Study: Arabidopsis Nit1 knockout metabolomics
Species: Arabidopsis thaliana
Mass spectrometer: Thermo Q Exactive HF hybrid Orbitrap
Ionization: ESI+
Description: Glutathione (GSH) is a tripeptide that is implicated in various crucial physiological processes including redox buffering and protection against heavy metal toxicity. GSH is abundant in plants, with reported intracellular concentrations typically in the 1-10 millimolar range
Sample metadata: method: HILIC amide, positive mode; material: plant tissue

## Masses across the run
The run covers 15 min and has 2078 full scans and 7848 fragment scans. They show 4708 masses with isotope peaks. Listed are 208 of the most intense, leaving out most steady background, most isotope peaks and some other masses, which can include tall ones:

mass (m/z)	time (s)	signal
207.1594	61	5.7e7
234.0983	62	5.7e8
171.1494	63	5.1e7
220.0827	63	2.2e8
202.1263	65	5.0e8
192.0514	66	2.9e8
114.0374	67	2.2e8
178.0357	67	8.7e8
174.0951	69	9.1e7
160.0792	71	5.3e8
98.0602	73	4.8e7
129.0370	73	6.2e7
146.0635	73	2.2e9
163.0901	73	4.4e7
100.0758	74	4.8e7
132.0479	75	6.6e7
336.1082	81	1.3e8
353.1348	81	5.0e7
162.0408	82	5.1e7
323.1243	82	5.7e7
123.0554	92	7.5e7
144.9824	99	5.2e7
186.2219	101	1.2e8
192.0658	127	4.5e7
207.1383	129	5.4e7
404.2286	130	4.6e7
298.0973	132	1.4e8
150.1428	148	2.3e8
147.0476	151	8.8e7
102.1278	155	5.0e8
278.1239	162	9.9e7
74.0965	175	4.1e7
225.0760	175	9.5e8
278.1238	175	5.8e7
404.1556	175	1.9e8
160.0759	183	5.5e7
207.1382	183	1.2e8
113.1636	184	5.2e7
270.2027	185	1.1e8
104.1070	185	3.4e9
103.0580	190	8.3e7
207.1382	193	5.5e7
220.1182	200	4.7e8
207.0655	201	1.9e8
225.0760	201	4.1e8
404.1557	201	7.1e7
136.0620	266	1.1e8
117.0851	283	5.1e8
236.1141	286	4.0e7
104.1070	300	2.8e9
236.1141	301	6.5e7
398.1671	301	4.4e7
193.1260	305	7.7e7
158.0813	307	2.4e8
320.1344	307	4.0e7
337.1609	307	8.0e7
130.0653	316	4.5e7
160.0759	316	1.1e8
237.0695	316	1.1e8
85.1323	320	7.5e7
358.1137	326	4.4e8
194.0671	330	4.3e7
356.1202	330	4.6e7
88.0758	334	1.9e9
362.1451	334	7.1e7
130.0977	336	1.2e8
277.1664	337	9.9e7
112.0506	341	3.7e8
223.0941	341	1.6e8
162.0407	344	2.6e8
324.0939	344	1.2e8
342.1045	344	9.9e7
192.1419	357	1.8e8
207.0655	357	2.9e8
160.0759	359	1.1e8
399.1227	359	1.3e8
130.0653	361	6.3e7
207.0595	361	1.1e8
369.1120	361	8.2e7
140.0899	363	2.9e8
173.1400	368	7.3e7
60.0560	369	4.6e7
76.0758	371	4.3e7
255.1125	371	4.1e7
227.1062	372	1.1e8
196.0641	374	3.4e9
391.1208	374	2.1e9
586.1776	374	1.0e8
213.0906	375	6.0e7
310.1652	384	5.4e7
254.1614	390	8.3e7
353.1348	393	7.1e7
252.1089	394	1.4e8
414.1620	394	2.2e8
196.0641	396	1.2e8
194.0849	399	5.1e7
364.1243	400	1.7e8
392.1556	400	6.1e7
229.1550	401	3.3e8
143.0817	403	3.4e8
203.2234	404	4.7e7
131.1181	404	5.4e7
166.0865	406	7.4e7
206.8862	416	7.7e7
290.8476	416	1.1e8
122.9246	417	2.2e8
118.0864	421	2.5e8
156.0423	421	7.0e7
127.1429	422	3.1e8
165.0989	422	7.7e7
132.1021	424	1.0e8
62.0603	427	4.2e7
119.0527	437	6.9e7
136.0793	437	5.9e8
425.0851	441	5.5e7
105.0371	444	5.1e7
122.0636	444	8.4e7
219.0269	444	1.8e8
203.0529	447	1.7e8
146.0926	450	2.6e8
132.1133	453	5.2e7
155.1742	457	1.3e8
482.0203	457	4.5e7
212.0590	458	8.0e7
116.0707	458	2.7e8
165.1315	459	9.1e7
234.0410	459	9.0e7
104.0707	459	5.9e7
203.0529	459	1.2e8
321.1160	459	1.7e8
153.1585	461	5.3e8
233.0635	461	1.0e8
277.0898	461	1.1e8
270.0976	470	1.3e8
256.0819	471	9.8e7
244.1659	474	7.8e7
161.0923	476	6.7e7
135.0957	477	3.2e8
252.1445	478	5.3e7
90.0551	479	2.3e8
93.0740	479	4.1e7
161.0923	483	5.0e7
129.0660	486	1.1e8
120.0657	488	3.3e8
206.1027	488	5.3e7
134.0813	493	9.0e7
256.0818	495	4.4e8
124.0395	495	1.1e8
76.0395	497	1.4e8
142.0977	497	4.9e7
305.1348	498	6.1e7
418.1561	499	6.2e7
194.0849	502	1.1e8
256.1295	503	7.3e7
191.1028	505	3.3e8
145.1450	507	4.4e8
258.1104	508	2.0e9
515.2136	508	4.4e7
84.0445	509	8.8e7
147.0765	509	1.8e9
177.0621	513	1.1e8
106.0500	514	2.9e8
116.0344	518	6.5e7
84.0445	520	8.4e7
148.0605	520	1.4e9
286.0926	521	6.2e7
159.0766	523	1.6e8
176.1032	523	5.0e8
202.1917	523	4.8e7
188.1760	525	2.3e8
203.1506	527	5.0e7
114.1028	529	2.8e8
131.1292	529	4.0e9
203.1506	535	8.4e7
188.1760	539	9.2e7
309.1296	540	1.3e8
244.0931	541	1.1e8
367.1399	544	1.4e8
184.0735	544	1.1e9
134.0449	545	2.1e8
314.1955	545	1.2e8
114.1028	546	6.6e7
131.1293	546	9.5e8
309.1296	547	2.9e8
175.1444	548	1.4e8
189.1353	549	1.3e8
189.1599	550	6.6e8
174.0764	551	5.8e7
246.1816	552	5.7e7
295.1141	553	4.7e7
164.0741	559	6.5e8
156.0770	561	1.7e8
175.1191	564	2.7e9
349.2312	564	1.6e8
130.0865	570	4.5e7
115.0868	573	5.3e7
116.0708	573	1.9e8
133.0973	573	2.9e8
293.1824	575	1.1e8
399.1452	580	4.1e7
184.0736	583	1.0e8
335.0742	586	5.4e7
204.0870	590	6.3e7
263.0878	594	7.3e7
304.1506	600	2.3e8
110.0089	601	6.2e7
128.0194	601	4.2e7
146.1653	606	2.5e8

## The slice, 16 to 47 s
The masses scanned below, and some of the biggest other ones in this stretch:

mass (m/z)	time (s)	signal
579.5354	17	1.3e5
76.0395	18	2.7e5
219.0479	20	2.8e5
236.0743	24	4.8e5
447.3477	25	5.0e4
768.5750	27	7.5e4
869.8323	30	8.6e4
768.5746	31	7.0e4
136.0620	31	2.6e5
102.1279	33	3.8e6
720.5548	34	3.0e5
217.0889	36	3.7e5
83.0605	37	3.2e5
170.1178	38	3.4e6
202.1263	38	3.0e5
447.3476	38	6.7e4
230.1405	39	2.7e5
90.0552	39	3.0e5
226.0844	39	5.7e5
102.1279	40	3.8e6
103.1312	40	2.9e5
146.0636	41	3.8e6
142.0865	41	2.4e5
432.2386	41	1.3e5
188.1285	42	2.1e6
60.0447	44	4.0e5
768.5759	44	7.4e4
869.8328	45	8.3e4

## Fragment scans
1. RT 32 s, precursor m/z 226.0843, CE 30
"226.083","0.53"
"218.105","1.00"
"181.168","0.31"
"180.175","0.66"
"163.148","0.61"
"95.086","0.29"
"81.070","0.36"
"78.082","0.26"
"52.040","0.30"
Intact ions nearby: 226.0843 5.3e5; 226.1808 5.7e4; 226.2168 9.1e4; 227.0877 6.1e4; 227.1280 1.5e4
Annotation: The ion is C9H17KNO3+. Another ion of the same compound would help confirm this.

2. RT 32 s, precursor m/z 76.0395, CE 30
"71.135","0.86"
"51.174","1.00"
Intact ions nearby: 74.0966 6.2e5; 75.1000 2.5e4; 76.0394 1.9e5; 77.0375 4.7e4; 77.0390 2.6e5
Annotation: Best ion formula, uncertain: C2H6NO2+. This scan alone may not settle the call. Much of the strong signal is not assigned to this ion.

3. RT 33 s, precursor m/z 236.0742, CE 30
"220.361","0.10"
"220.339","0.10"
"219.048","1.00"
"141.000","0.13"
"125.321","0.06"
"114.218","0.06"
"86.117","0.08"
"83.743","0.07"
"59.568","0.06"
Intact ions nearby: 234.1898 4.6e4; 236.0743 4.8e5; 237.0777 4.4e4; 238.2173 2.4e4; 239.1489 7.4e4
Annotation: Best ion formula, uncertain: C12H14NO2S+. (p = 0.87).
Peaks: 219.048 = C12H11O2S+; 141.000 = C6H5O2S+

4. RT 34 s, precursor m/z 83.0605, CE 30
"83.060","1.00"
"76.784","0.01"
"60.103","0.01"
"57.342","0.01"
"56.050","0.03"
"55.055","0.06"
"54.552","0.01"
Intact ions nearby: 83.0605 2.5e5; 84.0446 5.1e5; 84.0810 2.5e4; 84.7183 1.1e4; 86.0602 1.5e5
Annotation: C4H7N2+; most likely C4H6N2 as [M+H]+. No structure assigned.

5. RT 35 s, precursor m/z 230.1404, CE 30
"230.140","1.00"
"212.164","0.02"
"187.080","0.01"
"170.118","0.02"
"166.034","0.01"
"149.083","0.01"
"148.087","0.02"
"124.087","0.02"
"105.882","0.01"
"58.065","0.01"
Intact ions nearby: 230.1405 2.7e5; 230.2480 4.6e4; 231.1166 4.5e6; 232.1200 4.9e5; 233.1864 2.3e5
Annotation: Best ion formula, uncertain: C12H16N5+. This scan alone may not settle the call.

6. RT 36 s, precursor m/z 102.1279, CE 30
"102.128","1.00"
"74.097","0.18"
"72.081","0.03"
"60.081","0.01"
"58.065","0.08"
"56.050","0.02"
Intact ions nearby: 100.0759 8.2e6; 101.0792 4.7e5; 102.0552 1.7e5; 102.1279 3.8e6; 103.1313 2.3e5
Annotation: C6H16N+; most likely C6H15N as [M+H]+. No structure assigned. (p = 0.92). Likely class: Organonitrogen compounds.
Chance of each structure for C6H15N [M+H]+: Triethylamine, CCN(CC)CC, p=0.45; not listed, p=0.55
Peaks: 102.128 = C6H16N+ precursor; 74.097 = C4H12N+; 72.081 = C4H10N+; 60.081 = C3H10N+; 58.065 = C3H8N+

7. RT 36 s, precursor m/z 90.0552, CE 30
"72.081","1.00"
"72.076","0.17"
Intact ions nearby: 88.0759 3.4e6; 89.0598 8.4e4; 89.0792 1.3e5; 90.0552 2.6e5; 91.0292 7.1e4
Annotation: The ion is C3H8NO2+. This scan alone may not settle the call. Much of the strong signal is not assigned to this ion.

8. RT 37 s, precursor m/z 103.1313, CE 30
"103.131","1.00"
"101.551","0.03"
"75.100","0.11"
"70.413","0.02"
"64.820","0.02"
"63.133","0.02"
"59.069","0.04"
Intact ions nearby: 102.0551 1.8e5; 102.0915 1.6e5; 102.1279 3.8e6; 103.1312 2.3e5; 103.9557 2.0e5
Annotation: Best ion formula, uncertain: C6H16N+. What was isolated is the M+1 isotope of that ion.

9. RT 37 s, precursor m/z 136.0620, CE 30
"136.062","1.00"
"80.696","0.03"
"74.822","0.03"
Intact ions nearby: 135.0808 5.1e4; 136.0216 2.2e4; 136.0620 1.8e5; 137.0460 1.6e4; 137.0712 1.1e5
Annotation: Best ion formula, uncertain: C5H6N5+. This scan alone may not settle the call.

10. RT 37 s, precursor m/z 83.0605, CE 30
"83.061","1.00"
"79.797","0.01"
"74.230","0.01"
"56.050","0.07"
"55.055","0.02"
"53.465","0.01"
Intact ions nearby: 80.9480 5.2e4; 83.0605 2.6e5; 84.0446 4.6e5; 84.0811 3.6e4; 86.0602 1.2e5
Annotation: C4H7N2+; most likely C4H6N2 as [M+H]+. No structure assigned. (p = 0.93).
Chance of each structure for C4H6N2 [M+H]+: Fomepizole, Cc1cn[nH]c1, p=0.09; 4-methylimidazole, Cc1cnc[nH]1, p=0.05; N-methylpyrazole, Cn1cccn1, p=0.04; 5-methyl-1H-pyrazole, Cc1ccn[nH]1, p=0.03; 1-Methylimidazole, Cn1ccnc1, p=0.03; not listed, p=0.76
Peaks: 83.061 = C4H7N2+ precursor; 56.050 = C3H6N+

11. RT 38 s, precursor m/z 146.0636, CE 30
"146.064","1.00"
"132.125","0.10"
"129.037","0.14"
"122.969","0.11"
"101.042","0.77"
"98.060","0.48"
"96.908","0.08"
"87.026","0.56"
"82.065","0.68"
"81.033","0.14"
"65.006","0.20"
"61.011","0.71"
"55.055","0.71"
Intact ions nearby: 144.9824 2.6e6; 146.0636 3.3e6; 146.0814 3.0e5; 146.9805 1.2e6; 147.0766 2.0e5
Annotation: The ion is C6H12NOS+. (p = 1.00). Likely class: Sulfoxides.
Peaks: 146.064 = C6H12NOS+ precursor; 129.037 = C6H9OS+; 101.042 = C5H9S+; 98.060 = C5H8NO+; 87.026 = C4H7S+; 82.065 = C5H8N+; 81.033 = C5H5O+; 65.006 = CH5OS+; 61.011 = C2H5S+; 55.055 = C4H7+

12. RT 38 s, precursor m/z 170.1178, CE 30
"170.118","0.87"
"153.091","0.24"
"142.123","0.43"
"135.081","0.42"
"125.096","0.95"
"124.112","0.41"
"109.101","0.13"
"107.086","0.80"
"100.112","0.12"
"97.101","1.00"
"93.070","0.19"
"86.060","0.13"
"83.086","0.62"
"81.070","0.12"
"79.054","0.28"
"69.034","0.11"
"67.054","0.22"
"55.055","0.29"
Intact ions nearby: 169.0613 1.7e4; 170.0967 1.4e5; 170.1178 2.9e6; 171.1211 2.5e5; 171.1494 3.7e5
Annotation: The ion is C9H16NO2+. (p = 1.00).
Peaks: 170.118 = C9H16NO2+ precursor; 153.091 = C9H13O2+; 142.123 = C8H16NO+; 135.081 = C9H11O+; 125.096 = C8H13O+; 124.112 = C8H14N+; 109.101 = C8H13+; 107.086 = C8H11+; 100.112 = C6H14N+; 97.101 = C7H13+; 93.070 = C7H9+; 86.060 = C4H8NO+; 83.086 = C6H11+; 81.070 = C6H9+; 79.054 = C6H7+; 69.034 = C4H5O+; 67.054 = C5H7+; 55.055 = C4H7+

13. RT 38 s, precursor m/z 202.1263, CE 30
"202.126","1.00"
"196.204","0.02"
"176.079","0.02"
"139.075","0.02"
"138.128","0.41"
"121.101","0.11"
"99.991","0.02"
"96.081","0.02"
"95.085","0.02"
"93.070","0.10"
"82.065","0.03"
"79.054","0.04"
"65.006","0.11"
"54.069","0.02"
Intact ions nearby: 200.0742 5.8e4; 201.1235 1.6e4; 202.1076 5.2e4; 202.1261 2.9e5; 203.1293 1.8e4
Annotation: [M+H]+ of C10H19NOS: 9-methanesulfinylnonanenitrile, C[S+]([O-])CCCCCCCCC#N, or an isomer much like it. (p = 0.90). Likely class: Sulfoxides.
Chance of each structure for C10H19NOS [M+H]+: 9-methanesulfinylnonanenitrile, C[S+]([O-])CCCCCCCCC#N, p=0.46; not listed, p=0.54
Peaks: 202.126 = C10H20NOS+ precursor; 138.128 = C9H16N+; 121.101 = C9H13+; 96.081 = C6H10N+; 95.085 = C7H11+; 93.070 = C7H9+; 82.065 = C5H8N+; 79.054 = C6H7+; 65.006 = CH5OS+

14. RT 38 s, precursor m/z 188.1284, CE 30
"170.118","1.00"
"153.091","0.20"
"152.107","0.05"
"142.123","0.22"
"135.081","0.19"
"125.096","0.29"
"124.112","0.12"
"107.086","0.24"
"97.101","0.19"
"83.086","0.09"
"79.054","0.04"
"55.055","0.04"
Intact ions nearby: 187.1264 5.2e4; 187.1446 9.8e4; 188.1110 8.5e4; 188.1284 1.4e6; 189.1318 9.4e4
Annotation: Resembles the [M+H]+ spectrum of Azelaic acid (O=C(O)CCCCCCCC(=O)O, m/z 189.1121); the precursor differs by +HN -O. 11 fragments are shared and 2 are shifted. Likely C9H17NO3, observed as [M+H]+. Suggests O replaced by NH (such as acid to amide). Treat the relationship as a lead only.
Peaks: 170.118 = C9H16NO2+; 153.091 = C9H13O2+; 152.107 = C9H14NO+; 142.123 = C8H16NO+; 135.081 = C9H11O+; 125.096 = C8H13O+; 124.112 = C8H14N+; 107.086 = C8H11+; 97.101 = C7H13+; 83.086 = C6H11+; 79.054 = C6H7+; 55.055 = C4H7+

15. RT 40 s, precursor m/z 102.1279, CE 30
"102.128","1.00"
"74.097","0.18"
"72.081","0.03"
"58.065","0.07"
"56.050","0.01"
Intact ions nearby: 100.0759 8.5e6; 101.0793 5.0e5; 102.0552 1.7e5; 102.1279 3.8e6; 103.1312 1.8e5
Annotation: C6H16N+; most likely C6H15N as [M+H]+. No structure assigned. (p = 0.92). Likely class: Organonitrogen compounds.
Chance of each structure for C6H15N [M+H]+: Triethylamine, CCN(CC)CC, p=0.45; not listed, p=0.55
Peaks: 102.128 = C6H16N+ precursor; 74.097 = C4H12N+; 72.081 = C4H10N+; 58.065 = C3H8N+

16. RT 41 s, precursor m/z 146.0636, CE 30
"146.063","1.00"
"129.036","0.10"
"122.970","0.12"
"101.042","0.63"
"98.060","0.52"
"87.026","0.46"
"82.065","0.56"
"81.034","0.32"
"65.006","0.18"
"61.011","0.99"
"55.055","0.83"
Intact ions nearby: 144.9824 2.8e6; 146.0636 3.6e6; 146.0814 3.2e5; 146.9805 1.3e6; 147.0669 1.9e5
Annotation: The ion is C6H12NOS+. (p = 1.00). Likely class: Sulfoxides.
Peaks: 146.063 = C6H12NOS+ precursor; 129.036 = C6H9OS+; 101.042 = C5H9S+; 98.060 = C5H8NO+; 87.026 = C4H7S+; 82.065 = C5H8N+; 81.034 = C5H5O+; 65.006 = CH5OS+; 61.011 = C2H5S+; 55.055 = C4H7+

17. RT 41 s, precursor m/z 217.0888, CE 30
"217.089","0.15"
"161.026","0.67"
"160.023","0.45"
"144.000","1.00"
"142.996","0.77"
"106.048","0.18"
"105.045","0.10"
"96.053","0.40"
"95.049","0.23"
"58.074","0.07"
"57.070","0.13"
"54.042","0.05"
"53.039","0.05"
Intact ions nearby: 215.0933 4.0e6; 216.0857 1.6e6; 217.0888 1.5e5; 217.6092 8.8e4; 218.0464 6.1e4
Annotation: Probably not a sample metabolite as such: magnesium adduct ion, MgC4H16N3O4Na+. (p = 0.55)

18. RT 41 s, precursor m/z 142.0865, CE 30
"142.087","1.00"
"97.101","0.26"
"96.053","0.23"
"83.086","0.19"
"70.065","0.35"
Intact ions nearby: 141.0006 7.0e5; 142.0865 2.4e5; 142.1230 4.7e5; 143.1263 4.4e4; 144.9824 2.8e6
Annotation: C7H12NO2+; most likely C7H11NO2 as [M+H]+. No structure assigned. (p = 0.75) The spectrum may be mixed.
Peaks: 142.087 = C7H12NO2+ precursor; 83.086 = C6H11+; 70.065 = C4H8N+

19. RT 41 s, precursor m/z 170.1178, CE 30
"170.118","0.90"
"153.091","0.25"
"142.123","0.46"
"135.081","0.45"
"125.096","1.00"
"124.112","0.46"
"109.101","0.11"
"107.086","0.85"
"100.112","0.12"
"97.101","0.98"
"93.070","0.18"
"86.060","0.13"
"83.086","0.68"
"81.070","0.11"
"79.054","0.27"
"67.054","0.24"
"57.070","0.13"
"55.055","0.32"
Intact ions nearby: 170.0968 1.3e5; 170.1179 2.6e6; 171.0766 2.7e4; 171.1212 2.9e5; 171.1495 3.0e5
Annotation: The ion is C9H16NO2+. (p = 1.00).
Peaks: 170.118 = C9H16NO2+ precursor; 153.091 = C9H13O2+; 142.123 = C8H16NO+; 135.081 = C9H11O+; 125.096 = C8H13O+; 124.112 = C8H14N+; 109.101 = C8H13+; 107.086 = C8H11+; 100.112 = C6H14N+; 97.101 = C7H13+; 93.070 = C7H9+; 86.060 = C4H8NO+; 83.086 = C6H11+; 81.070 = C6H9+; 79.054 = C6H7+; 67.054 = C5H7+; 57.070 = C4H9+; 55.055 = C4H7+

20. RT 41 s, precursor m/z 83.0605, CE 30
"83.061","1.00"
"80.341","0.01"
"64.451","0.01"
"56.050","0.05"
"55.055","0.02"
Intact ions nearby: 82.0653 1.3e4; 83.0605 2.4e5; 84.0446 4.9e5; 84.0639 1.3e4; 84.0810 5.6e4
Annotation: C4H7N2+; most likely C4H6N2 as [M+H]+. No structure assigned. (p = 0.93).
Chance of each structure for C4H6N2 [M+H]+: Fomepizole, Cc1cn[nH]c1, p=0.19; 4-methylimidazole, Cc1cnc[nH]1, p=0.05; N-methylpyrazole, Cn1cccn1, p=0.04; 5-methyl-1H-pyrazole, Cc1ccn[nH]1, p=0.03; 1-Methylimidazole, Cn1ccnc1, p=0.03; not listed, p=0.66
Peaks: 83.061 = C4H7N2+ precursor; 56.050 = C3H6N+

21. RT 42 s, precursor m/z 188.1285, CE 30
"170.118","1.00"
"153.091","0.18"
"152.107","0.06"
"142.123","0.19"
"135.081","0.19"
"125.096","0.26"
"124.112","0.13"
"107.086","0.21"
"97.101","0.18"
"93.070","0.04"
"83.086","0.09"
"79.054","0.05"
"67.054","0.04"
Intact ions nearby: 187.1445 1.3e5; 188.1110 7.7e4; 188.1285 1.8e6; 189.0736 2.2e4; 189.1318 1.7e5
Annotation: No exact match. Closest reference: Azelaic acid, O=C(O)CCCCCCCC(=O)O ([M+H]+ 189.1121), shifted by -0.9840 (+HN -O). 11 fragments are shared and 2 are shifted. So [M+H]+ of C9H17NO3. Suggests O replaced by NH (such as acid to amide). The formula is firmer than the structure.
Peaks: 170.118 = C9H16NO2+; 153.091 = C9H13O2+; 152.107 = C9H14NO+; 142.123 = C8H16NO+; 135.081 = C9H11O+; 125.096 = C8H13O+; 124.112 = C8H14N+; 107.086 = C8H11+; 97.101 = C7H13+; 93.070 = C7H9+; 83.086 = C6H11+; 79.054 = C6H7+; 67.054 = C5H7+

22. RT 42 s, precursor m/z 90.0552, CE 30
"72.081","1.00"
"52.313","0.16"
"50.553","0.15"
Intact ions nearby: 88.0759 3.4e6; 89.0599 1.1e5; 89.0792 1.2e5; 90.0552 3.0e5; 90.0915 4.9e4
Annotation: The ion is C3H8NO2+. This scan alone may not settle the call. Much of the strong signal is not assigned to this ion.

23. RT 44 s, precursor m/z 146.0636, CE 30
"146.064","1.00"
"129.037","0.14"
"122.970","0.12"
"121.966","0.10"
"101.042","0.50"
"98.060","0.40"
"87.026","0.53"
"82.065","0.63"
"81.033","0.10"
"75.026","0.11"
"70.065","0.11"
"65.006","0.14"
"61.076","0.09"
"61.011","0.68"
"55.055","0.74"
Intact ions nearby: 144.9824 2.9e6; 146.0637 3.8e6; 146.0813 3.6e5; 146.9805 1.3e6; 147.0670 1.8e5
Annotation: The ion is C6H12NOS+. (p = 1.00). Likely class: Sulfoxides.
Peaks: 146.064 = C6H12NOS+ precursor; 129.037 = C6H9OS+; 101.042 = C5H9S+; 98.060 = C5H8NO+; 87.026 = C4H7S+; 82.065 = C5H8N+; 81.033 = C5H5O+; 75.026 = C3H7S+; 70.065 = C4H8N+; 65.006 = CH5OS+; 61.011 = C2H5S+; 55.055 = C4H7+

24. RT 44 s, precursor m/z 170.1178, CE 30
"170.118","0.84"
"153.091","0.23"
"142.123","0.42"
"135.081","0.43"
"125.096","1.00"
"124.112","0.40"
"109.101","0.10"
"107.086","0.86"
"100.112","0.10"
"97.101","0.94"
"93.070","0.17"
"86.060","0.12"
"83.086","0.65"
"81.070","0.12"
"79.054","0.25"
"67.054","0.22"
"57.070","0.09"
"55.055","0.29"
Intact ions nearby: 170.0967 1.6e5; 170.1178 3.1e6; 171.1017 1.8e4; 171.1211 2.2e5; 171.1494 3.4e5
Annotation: The ion is C9H16NO2+. (p = 1.00).
Peaks: 170.118 = C9H16NO2+ precursor; 153.091 = C9H13O2+; 142.123 = C8H16NO+; 135.081 = C9H11O+; 125.096 = C8H13O+; 124.112 = C8H14N+; 109.101 = C8H13+; 107.086 = C8H11+; 100.112 = C6H14N+; 97.101 = C7H13+; 93.070 = C7H9+; 86.060 = C4H8NO+; 83.086 = C6H11+; 81.070 = C6H9+; 79.054 = C6H7+; 67.054 = C5H7+; 57.070 = C4H9+; 55.055 = C4H7+

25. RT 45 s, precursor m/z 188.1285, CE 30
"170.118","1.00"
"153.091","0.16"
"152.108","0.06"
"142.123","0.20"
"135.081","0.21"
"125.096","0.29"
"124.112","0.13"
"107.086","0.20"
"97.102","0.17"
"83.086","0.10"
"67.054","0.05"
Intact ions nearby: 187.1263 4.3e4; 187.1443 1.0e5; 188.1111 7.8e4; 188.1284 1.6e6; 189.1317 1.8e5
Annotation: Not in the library, but it fragments like Azelaic acid (O=C(O)CCCCCCCC(=O)O) offset by -0.9840 = +HN -O. (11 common, 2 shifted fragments) So [M+H]+ of C9H17NO3. Most simply O replaced by NH (such as acid to amide), position undetermined. The scaffold is a hypothesis.
Peaks: 170.118 = C9H16NO2+; 153.091 = C9H13O2+; 152.108 = C9H14NO+; 142.123 = C8H16NO+; 135.081 = C9H11O+; 125.096 = C8H13O+; 124.112 = C8H14N+; 107.086 = C8H11+; 97.102 = C7H13+; 83.086 = C6H11+; 67.054 = C5H7+

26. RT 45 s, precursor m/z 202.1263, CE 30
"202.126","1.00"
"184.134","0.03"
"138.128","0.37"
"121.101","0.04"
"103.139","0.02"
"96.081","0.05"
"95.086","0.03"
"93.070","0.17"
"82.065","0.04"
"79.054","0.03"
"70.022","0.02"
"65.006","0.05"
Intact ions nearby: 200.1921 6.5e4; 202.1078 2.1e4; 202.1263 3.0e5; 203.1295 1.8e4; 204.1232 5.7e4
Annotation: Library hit: 9-methanesulfinylnonanenitrile; C10H19NOS; [M+H]+; C(CCC#N)CCCCCS(C)=O. Class: Organosulfur compounds > Sulfoxides.
Peaks: 202.126 = C10H20NOS+ precursor; 138.128 = C9H16N+ (*CCCCCCCCC#N); 121.101 = C9H13+; 96.081 = C6H10N+ (*CCCCCC#N); 95.086 = C7H11+; 93.070 = C7H9+; 82.065 = C5H8N+ (*CCCCC#N); 79.054 = C6H7+

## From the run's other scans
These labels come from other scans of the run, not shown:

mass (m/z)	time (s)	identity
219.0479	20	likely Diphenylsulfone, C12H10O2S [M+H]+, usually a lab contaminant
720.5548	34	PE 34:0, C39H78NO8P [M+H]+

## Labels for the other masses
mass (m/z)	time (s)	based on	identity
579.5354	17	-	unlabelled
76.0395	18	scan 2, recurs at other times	tentatively C2H6NO2+ (the spectrum may be mixed) (perhaps background, or a peak's tail)
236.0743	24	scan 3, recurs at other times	tentatively C12H14NO2S+ (perhaps background, or a peak's tail)
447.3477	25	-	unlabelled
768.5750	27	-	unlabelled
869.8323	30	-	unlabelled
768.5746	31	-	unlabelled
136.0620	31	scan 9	tentatively C5H6N5+
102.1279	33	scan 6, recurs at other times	probably C6H15N [M+H]+ (perhaps background, or a peak's tail)
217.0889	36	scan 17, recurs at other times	probably a magnesium adduct ion (perhaps background, or a peak's tail)
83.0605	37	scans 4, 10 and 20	probably C4H6N2 [M+H]+
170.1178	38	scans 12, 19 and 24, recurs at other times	C9H16NO2+ (perhaps background, or a peak's tail)
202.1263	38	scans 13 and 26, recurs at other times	9-methanesulfinylnonanenitrile or an isomer, C10H19NOS [M+H]+ (perhaps background, or a peak's tail)
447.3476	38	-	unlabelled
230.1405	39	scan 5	tentatively C12H16N5+
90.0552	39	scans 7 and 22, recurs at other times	probably C3H8NO2+ (the spectrum may be mixed) (perhaps background, or a peak's tail)
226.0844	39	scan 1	probably C9H17KNO3+
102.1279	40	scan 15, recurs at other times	probably C6H15N [M+H]+ (perhaps background, or a peak's tail)
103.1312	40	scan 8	perhaps an isotope peak of C6H16N+
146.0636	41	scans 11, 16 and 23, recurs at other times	C6H12NOS+ (perhaps background, or a peak's tail)
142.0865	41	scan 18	probably C7H11NO2 [M+H]+ (the spectrum may be mixed)
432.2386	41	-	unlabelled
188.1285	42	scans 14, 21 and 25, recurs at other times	probably C9H17NO3 [M+H]+ (perhaps background, or a peak's tail)
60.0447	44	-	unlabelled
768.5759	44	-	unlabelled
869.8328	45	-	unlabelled